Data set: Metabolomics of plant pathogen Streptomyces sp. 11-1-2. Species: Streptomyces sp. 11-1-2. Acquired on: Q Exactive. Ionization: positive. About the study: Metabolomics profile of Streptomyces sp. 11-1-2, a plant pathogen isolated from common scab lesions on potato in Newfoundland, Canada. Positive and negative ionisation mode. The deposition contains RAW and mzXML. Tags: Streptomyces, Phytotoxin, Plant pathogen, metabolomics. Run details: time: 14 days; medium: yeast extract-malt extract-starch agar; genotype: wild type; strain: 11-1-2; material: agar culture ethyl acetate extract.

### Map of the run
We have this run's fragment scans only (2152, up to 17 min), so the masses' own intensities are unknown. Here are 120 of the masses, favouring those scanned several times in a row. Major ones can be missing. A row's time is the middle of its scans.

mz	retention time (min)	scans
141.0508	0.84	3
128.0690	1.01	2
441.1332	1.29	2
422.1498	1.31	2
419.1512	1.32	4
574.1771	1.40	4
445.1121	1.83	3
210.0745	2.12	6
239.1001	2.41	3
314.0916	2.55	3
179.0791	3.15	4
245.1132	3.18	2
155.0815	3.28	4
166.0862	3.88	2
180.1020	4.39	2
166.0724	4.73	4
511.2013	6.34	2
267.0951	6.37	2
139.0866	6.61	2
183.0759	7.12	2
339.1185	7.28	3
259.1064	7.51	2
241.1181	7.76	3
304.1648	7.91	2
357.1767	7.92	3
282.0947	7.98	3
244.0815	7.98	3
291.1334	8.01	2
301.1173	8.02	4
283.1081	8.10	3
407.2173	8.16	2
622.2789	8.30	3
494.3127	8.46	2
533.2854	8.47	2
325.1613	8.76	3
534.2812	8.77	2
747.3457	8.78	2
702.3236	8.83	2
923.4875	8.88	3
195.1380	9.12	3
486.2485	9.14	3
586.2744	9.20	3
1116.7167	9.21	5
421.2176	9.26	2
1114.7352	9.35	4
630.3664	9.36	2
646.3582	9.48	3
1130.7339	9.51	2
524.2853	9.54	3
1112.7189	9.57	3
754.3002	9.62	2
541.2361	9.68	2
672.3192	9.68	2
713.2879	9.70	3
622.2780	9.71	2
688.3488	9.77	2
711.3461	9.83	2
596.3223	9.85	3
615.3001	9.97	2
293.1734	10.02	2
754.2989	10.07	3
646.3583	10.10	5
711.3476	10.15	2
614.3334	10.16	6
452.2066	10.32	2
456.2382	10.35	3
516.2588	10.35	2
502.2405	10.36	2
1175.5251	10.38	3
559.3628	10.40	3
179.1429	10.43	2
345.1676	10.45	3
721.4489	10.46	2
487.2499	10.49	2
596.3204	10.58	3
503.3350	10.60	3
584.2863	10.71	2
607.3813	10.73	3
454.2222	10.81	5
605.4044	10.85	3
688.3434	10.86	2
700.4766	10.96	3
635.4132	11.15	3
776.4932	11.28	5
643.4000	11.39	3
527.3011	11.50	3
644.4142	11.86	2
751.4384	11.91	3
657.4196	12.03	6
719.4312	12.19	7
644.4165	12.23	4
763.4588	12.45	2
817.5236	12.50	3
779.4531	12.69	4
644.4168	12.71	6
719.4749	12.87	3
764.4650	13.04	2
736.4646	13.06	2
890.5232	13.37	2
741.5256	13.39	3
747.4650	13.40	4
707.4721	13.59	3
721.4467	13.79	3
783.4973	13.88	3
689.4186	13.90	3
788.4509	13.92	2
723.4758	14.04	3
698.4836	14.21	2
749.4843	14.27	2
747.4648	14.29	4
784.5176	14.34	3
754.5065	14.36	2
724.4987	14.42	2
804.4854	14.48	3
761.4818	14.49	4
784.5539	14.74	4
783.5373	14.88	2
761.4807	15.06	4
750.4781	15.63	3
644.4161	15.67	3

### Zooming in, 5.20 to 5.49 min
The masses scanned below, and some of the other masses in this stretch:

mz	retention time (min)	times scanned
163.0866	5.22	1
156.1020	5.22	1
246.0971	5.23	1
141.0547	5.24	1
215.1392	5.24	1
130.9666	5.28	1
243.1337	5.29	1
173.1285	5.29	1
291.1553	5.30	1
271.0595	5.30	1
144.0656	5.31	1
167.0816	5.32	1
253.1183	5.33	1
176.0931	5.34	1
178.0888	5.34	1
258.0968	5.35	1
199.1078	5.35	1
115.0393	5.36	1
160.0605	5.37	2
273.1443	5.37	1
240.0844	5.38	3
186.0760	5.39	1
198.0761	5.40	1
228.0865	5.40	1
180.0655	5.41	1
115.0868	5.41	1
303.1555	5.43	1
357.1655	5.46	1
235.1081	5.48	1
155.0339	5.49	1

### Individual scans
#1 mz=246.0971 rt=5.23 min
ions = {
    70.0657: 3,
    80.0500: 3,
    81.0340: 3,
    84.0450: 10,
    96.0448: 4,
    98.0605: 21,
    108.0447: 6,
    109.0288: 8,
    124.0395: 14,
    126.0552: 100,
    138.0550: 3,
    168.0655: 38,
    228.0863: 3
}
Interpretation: Composition C10H16NO6+; not identified further. (p = 1.00). Class: Organooxygen compounds.
Peak assignments:
- 168.0655 C8H10NO3+ (C2H6O3 lost)
- 126.0552 C6H8NO2+
- 124.0395 C6H6NO2+
- 109.0288 C6H5O2+
- 108.0447 C6H6NO+
- 98.0605 C5H8NO+
- 84.0450 C4H6NO+

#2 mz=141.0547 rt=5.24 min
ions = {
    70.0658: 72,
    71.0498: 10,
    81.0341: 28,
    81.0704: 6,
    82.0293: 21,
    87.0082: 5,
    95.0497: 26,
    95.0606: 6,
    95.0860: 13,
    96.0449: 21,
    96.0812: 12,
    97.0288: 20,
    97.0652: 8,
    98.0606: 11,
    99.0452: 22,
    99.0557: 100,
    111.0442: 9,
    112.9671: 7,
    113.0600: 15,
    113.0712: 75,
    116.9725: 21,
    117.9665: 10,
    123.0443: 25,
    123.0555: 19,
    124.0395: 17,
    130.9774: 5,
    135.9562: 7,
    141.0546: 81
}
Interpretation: Neutral losses: H2O to 123.0443, C2H2O to 99.0452, CH2O2 to 95.0497, C2H4O2 to 81.0341. Fragments with one fitting formula: 123.0443 C7H7O2+, 113.0600 C6H9O2+, 111.0442 C6H7O2+, 99.0557 C4H7N2O+, 97.0652 C6H9O+, 97.0288 C5H5O2+, 96.0449 C5H6NO+, 95.0606 C5H7N2+, 95.0497 C6H7O+, 87.0082 C3H3O3+, 82.0293 C4H4NO+, 81.0704 C6H9+, 81.0341 C5H5O+.

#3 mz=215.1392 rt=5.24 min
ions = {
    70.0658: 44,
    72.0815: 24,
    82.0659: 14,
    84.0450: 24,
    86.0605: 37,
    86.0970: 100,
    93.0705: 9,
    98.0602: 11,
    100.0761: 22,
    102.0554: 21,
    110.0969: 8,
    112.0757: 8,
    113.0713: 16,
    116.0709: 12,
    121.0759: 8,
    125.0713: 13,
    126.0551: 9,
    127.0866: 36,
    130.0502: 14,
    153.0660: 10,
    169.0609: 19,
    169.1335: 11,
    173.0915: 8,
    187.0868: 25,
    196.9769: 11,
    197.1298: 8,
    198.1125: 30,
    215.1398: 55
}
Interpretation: C10H19N2O3+; most likely C10H18N2O3 as [M+H]+. No structure assigned. (p = 0.92).
Peak assignments:
- 215.1398 C10H19N2O3+ (precursor)
- 198.1125 C10H16NO3+ (NH3 lost)
- 173.0915 C7H13N2O3+ (C3H6 lost)
- 169.1335 C9H17N2O+ (CH2O2 lost)
- 153.0660 C7H9N2O2+
- 130.0502 C5H8NO3+ (C5H11N lost)
- 127.0866 C6H11N2O+ (C4H8O2 lost)
- 126.0551 C6H8NO2+ (C4H11NO lost)
- 125.0713 C6H9N2O+ (C4H10O2 lost)
- 121.0759 C7H9N2+
- 116.0709 C5H10NO2+ (C5H9NO lost)
- 113.0713 C5H9N2O+
- 112.0757 C6H10NO+
- 110.0969 C7H12N+
- 102.0554 C4H8NO2+
- 100.0761 C5H10NO+
- 98.0602 C5H8NO+
- 93.0705 C7H9+
- 86.0970 C5H12N+
- 86.0605 C4H8NO+
- 84.0450 C4H6NO+
- 82.0659 C5H8N+
- 72.0815 C4H10N+
- 70.0658 C4H8N+

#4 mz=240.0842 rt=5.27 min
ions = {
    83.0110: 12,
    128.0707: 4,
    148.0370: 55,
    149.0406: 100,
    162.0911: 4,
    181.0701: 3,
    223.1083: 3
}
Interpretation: Tentative composition C9H15NNaO5+. This ion alone may not settle the call.

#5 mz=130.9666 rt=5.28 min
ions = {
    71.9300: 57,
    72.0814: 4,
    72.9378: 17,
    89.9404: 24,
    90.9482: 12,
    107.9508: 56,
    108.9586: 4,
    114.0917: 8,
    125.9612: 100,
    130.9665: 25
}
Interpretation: Reads as inorganic or metal-containing ion. (p = 0.80)

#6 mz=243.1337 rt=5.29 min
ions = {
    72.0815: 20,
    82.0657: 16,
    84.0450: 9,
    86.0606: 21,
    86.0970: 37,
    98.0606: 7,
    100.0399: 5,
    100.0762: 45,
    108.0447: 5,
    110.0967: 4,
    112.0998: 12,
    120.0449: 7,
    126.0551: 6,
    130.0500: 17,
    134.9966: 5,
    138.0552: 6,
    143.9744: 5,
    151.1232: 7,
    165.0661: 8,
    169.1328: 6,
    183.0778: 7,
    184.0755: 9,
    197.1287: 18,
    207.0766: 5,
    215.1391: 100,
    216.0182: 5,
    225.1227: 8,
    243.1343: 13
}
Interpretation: C11H19N2O4+; most likely C11H18N2O4 as [M+H]+. No structure assigned. (p = 0.81).
Peak assignments:
- 243.1343 C11H19N2O4+ (precursor)
- 215.1391 C10H19N2O3+ (CO lost)
- 197.1287 C10H17N2O2+ (CH2O2 lost)
- 165.0661 C8H9N2O2+
- 151.1232 C9H15N2+ (C2H4O4 lost)
- 138.0552 C7H8NO2+
- 130.0500 C5H8NO3+
- 126.0551 C6H8NO2+
- 120.0449 C7H6NO+
- 110.0967 C7H12N+
- 108.0447 C6H6NO+
- 100.0762 C5H10NO+
- 100.0399 C4H6NO2+
- 98.0606 C5H8NO+
- 86.0970 C5H12N+
- 86.0606 C4H8NO+
- 84.0450 C4H6NO+
- 82.0657 C5H8N+
- 72.0815 C4H10N+

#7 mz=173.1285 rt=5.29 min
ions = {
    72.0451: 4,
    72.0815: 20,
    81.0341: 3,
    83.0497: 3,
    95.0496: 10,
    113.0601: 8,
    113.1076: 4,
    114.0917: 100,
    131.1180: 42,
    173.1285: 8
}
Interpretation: N-(4-acetamidobutyl)acetamide, C8H16N2O2, [M+H]+, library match (level 2). SMILES CC(=O)NCCCCNC(C)=O. Compound class: Organic acids and derivatives / Carboxylic acids and derivatives.
Peak assignments:
- 173.1285 C8H17N2O2+ (precursor)
- 131.1180 C6H15N2O+ (C2H2O lost)
- 114.0917 C6H12NO+ (piece *CCCCNC(C)=O)
- 113.1076 C6H13N2+ (C2H4O2 lost)
- 72.0815 C4H10N+
- 72.0451 C3H6NO+

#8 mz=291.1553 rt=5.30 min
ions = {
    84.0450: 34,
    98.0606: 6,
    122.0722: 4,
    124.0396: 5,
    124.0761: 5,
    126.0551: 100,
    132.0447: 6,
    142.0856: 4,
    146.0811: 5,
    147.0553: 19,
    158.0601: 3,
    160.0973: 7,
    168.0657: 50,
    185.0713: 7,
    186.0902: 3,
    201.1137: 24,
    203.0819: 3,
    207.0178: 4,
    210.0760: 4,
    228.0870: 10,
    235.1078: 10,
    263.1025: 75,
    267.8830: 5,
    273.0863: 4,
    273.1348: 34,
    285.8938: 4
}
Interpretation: Tentative composition C12H23N2O6+. A better scan would help confirm this.

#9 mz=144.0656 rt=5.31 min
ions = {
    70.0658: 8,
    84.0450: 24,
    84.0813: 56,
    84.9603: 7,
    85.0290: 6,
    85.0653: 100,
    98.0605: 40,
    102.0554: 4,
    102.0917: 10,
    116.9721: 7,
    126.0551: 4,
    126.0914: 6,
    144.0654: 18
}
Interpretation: Composition C6H10NO3+; not identified further. (p = 0.99).
Peak assignments:
- 144.0654 C6H10NO3+ (precursor)
- 98.0605 C5H8NO+ (CH2O2 lost)
- 85.0653 C5H9O+ (CHNO2 lost)
- 85.0290 C4H5O2+ (C2H5NO lost)
- 84.0450 C4H6NO+ (C2H4O2 lost)
- 70.0658 C4H8N+ (C2H2O3 lost)

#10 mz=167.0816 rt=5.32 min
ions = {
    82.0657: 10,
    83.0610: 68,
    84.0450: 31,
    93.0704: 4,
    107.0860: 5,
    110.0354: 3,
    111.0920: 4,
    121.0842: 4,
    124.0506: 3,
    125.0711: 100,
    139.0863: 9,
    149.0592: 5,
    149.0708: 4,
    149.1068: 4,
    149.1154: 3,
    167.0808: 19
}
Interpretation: Composition C8H11N2O2+; not identified further. (p = 0.99).
Peak assignments:
- 167.0808 C8H11N2O2+ (precursor)
- 149.0708 C8H9N2O+ (H2O lost)
- 139.0863 C7H11N2O+ (CO lost)
- 125.0711 C6H9N2O+ (C2H2O lost)
- 84.0450 C4H6NO+ (C4H5NO lost)
- 83.0610 C4H7N2+ (C4H4O2 lost)
- 82.0657 C5H8N+ (C3H3NO2 lost)

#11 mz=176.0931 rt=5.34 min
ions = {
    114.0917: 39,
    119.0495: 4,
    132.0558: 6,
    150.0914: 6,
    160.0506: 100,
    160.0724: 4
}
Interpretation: Fragments with one fitting formula: 132.0558 C7H6N3+, 114.0917 C6H12NO+.

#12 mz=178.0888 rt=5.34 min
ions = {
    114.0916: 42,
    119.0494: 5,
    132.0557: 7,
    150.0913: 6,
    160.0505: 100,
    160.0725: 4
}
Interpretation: Fragments with one fitting formula: 114.0916 C6H12NO+.

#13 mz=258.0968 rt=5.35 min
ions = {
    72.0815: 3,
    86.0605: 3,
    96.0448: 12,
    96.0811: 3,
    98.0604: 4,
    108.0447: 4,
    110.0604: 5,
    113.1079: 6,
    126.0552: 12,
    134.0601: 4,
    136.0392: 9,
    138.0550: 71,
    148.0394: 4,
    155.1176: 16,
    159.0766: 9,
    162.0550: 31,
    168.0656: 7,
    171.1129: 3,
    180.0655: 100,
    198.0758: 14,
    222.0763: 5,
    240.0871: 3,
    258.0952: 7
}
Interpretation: Tentative composition C11H16NO6+. This ion alone may not settle the call. (p = 0.52).
Peak assignments:
- 258.0952 C11H16NO6+ (precursor)
- 222.0763 C11H12NO4+ (2 H2O lost)
- 198.0758 C9H12NO4+ (C2H4O2 lost)
- 180.0655 C9H10NO3+ (C2H6O3 lost)
- 168.0656 C8H10NO3+ (C3H6O3 lost)
- 162.0550 C9H8NO2+
- 148.0394 C8H6NO2+
- 138.0550 C7H8NO2+
- 136.0392 C7H6NO2+
- 126.0552 C6H8NO2+
- 110.0604 C6H8NO+
- 96.0448 C5H6NO+

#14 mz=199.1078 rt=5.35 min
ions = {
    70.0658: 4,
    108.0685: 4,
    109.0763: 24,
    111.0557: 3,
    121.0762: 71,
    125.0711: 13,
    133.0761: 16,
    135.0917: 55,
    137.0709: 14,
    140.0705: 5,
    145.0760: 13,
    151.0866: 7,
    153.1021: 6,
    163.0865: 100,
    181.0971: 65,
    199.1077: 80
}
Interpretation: C9H15N2O3+; most likely C9H14N2O3 as [M+H]+. No structure assigned. (p = 0.99). Class: Diazines.
Peak assignments:
- 199.1077 C9H15N2O3+ (precursor)
- 181.0971 C9H13N2O2+ (H2O lost)
- 163.0865 C9H11N2O+ (2 H2O lost)
- 153.1021 C8H13N2O+ (CH2O2 lost)
- 151.0866 C8H11N2O+ (CH4O2 lost)
- 145.0760 C9H9N2+ (3 H2O lost)
- 140.0705 C7H10NO2+ (C2H5NO lost)
- 137.0709 C7H9N2O+ (C2H6O2 lost)
- 135.0917 C8H11N2+ (CH2O2 + H2O lost)
- 133.0761 C8H9N2+
- 125.0711 C6H9N2O+ (C3H6O2 lost)
- 121.0762 C7H9N2+ (C2H6O3 lost)
- 109.0763 C6H9N2+ (C3H6O3 lost)
Possible structures for C9H14N2O3 [M+H]+ (probability):
- 0.26 2-Methyl-3-(2',3',4'-trihydroxybutyl)pyrazine, Cc1nccnc1CC(O)C(O)CO
- 0.22 4-(6-methylpyrazin-2-yl)butane-1,2,3-triol, Cc1cncc(CC(O)C(O)CO)n1
- 0.52 other

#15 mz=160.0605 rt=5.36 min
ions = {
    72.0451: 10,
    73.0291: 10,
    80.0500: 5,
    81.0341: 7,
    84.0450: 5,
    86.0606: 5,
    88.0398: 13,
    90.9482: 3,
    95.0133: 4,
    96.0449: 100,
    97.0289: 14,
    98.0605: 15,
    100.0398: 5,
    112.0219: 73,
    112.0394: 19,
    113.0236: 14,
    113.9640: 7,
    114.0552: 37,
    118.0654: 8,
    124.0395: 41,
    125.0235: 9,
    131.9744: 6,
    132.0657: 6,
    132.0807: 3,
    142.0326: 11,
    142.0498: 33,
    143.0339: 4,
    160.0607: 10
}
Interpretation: Composition C6H10NO4+; not identified further. (p = 1.00).
Peak assignments:
- 160.0607 C6H10NO4+ (precursor)
- 142.0498 C6H8NO3+ (H2O lost)
- 132.0657 C5H10NO3+ (CO lost)
- 125.0235 C6H5O3+ (H2O + NH3 lost)
- 124.0395 C6H6NO2+ (2 H2O lost)
- 114.0552 C5H8NO2+ (CH2O2 lost)
- 112.0394 C5H6NO2+ (CH4O2 lost)
- 100.0398 C4H6NO2+ (C2H4O2 lost)
- 98.0605 C5H8NO+ (CH2O3 lost)
- 97.0289 C5H5O2+ (CH5NO2 lost)
- 96.0449 C5H6NO+ (CH2O2 + H2O lost)
- 88.0398 C3H6NO2+ (C3H4O2 lost)
- 86.0606 C4H8NO+ (C2H2O3 lost)
- 84.0450 C4H6NO+ (C2H4O3 lost)
- 81.0341 C5H5O+ (CH5NO3 lost)
- 80.0500 C5H6N+ (CH4O4 lost)
- 73.0291 C3H5O2+ (C3H5NO2 lost)
- 72.0451 C3H6NO+ (C3H4O3 lost)

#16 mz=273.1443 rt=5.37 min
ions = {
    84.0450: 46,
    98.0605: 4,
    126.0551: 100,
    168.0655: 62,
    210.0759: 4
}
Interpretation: Composition C12H21N2O5+; not identified further. (p = 0.98).
Peak assignments:
- 210.0759 C10H12NO4+
- 168.0655 C8H10NO3+
- 126.0551 C6H8NO2+
- 98.0605 C5H8NO+
- 84.0450 C4H6NO+

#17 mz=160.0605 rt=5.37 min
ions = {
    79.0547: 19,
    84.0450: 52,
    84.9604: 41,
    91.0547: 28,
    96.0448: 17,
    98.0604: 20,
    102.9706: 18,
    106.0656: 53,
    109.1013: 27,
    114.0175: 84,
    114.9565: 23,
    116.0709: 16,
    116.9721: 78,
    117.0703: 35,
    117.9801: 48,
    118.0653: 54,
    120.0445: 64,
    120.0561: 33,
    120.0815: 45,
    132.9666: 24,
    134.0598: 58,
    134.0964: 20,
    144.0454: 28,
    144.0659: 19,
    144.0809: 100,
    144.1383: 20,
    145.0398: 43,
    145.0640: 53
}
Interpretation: Composition C6H10NO4+; not identified further. A better scan would help confirm this. Some main peaks are unassigned, so the spectrum may be mixed.

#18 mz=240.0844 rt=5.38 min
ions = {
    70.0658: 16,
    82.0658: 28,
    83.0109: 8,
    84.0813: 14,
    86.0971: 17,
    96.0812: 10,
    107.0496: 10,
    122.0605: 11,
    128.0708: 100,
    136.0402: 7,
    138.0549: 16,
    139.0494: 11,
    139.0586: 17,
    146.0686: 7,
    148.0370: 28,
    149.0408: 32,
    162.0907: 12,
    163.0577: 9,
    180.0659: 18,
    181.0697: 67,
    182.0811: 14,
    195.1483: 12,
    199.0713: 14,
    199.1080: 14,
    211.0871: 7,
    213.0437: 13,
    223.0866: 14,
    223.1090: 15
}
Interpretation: Tentative composition C9H15NNaO5+. This ion alone may not settle the call. (p = 0.72).
Peak assignments:
- 182.0811 C9H12NO3+
- 180.0659 C9H10NO3+
- 148.0370 C6H7NNaO2+ (C3H8O3 lost)
- 138.0549 C7H8NO2+
- 136.0402 C7H6NO2+
- 128.0708 C6H10NO2+
- 122.0605 C7H8NO+
- 107.0496 C7H7O+
- 96.0812 C6H10N+
- 86.0971 C5H12N+
- 84.0813 C5H10N+
- 83.0109 C2H4NaO2+
- 82.0658 C5H8N+
- 70.0658 C4H8N+

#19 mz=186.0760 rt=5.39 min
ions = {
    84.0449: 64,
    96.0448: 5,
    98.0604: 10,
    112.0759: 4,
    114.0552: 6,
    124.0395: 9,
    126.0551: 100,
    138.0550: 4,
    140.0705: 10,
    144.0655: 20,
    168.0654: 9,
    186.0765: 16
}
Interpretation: Composition C8H12NO4+; not identified further. (p = 1.00).
Peak assignments:
- 186.0765 C8H12NO4+ (precursor)
- 168.0654 C8H10NO3+ (H2O lost)
- 144.0655 C6H10NO3+ (C2H2O lost)
- 140.0705 C7H10NO2+ (CH2O2 lost)
- 138.0550 C7H8NO2+ (CH4O2 lost)
- 126.0551 C6H8NO2+ (C2H4O2 lost)
- 124.0395 C6H6NO2+ (C2H6O2 lost)
- 114.0552 C5H8NO2+ (C3H4O2 lost)
- 98.0604 C5H8NO+ (C3H4O3 lost)
- 96.0448 C5H6NO+ (C3H6O3 lost)
- 84.0449 C4H6NO+
Possible structures (probability):
- 0.06 CC(=O)NC1C2OCC(O2)C(O)C1O as [M+H-H2O]+
- 0.05 N-acetylglucosamine, CC(=O)NC1C(O)OC(CO)C(O)C1O as [M+H-2H2O]+
- 0.03 CC(=O)NC1=CC(O)C(CO)OC1O as [M+H-H2O]+
- 0.86 other

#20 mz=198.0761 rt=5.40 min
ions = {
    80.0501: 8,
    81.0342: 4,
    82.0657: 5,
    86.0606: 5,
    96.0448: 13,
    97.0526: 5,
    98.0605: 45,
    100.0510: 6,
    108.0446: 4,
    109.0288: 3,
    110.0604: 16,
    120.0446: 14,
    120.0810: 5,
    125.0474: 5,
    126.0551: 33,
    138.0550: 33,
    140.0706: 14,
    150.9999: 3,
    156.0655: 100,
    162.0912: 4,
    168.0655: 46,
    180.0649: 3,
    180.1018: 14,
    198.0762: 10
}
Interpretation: Composition C9H12NO4+; not identified further. (p = 1.00).
Peak assignments:
- 198.0762 C9H12NO4+ (precursor)
- 168.0655 C8H10NO3+ (CH2O lost)
- 156.0655 C7H10NO3+ (C2H2O lost)
- 140.0706 C7H10NO2+ (C2H2O2 lost)
- 138.0550 C7H8NO2+ (C2H4O2 lost)
- 126.0551 C6H8NO2+ (C3H4O2 lost)
- 120.0810 C8H10N+ (CH2O4 lost)
- 120.0446 C7H6NO+ (C2H6O3 lost)
- 110.0604 C6H8NO+ (C3H4O3 lost)
- 108.0446 C6H6NO+ (C3H6O3 lost)
- 98.0605 C5H8NO+
- 96.0448 C5H6NO+
- 86.0606 C4H8NO+
- 82.0657 C5H8N+
- 80.0501 C5H6N+

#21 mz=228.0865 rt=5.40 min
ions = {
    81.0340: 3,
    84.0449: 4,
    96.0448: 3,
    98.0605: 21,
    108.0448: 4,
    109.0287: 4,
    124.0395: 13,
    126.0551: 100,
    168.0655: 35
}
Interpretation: Composition C10H14NO5+; not identified further. (p = 1.00).
Peak assignments:
- 168.0655 C8H10NO3+ (C2H4O2 lost)
- 126.0551 C6H8NO2+
- 124.0395 C6H6NO2+
- 108.0448 C6H6NO+
- 98.0605 C5H8NO+
- 84.0449 C4H6NO+

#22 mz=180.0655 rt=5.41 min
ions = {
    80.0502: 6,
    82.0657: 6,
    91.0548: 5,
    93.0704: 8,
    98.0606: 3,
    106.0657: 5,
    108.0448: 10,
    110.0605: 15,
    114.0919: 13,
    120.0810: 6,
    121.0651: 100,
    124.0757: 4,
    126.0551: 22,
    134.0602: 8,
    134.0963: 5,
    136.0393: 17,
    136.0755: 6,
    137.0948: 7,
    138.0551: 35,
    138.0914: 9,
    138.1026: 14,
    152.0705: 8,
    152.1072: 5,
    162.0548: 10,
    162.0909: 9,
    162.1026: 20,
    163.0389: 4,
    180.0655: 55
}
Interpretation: Composition C9H10NO3+; not identified further. (p = 0.99).
Peak assignments:
- 180.0655 C9H10NO3+ (precursor)
- 162.0548 C9H8NO2+ (H2O lost)
- 152.0705 C8H10NO2+ (CO lost)
- 138.0551 C7H8NO2+ (C2H2O lost)
- 136.0755 C8H10NO+ (CO2 lost)
- 136.0393 C7H6NO2+ (C2H4O lost)
- 134.0602 C8H8NO+ (CH2O2 lost)
- 126.0551 C6H8NO2+ (C3H2O lost)
- 121.0651 C8H9O+ (CHNO2 lost)
- 110.0605 C6H8NO+ (C3H2O2 lost)
- 108.0448 C6H6NO+ (C3H4O2 lost)
- 106.0657 C7H8N+ (C2H2O3 lost)
- 93.0704 C7H9+ (C2HNO3 lost)
- 91.0548 C7H7+ (C2H3NO3 lost)
- 82.0657 C5H8N+ (C4H2O3 lost)
- 80.0502 C5H6N+

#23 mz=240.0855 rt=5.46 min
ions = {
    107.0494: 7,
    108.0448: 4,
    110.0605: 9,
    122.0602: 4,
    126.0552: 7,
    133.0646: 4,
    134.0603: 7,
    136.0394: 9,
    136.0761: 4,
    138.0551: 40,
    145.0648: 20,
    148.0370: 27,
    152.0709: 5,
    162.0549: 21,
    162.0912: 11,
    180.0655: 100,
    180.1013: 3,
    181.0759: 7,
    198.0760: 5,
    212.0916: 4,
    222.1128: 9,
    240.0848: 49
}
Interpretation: Neutral losses: C2H4O2 to 180.0655. Fragments with one fitting formula: 162.0912 C10H12NO+, 152.0709 C8H10NO2+, 138.0551 C7H8NO2+, 126.0552 C6H8NO2+, 110.0605 C6H8NO+, 107.0494 C7H7O+.

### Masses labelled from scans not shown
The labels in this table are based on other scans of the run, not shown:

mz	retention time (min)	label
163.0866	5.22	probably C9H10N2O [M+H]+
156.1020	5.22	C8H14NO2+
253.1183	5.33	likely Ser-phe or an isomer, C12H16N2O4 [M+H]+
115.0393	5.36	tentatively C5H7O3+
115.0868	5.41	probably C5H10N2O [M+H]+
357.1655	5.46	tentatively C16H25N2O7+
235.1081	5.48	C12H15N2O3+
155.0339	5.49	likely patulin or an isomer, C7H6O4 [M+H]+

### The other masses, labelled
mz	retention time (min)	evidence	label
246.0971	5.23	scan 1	C10H16NO6+
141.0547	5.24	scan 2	not assigned
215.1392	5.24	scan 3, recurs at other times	probably C10H18N2O3 [M+H]+ (perhaps background, or a peak's tail)
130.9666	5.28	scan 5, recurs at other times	probably an inorganic or metal-containing ion (perhaps background, or a peak's tail)
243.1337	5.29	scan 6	probably C11H18N2O4 [M+H]+
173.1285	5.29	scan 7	putatively N-(4-acetamidobutyl)acetamide, C8H16N2O2 [M+H]+
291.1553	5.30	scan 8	tentatively C12H23N2O6+
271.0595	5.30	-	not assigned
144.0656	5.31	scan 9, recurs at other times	C6H10NO3+ (perhaps background, or a peak's tail)
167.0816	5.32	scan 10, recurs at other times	C8H11N2O2+ (perhaps background, or a peak's tail)
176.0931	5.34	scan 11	not assigned
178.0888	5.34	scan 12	not assigned
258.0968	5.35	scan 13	tentatively C11H16NO6+
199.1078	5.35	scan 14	probably C9H14N2O3 [M+H]+
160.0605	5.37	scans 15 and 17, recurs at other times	C6H10NO4+ (perhaps background, or a peak's tail)
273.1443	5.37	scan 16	C12H21N2O5+
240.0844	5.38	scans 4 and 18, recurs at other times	tentatively C9H15NNaO5+ (perhaps background, or a peak's tail)
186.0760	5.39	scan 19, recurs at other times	C8H12NO4+ (perhaps background, or a peak's tail)
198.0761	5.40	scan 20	C9H12NO4+
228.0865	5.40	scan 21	C10H14NO5+
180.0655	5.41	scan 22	C9H10NO3+
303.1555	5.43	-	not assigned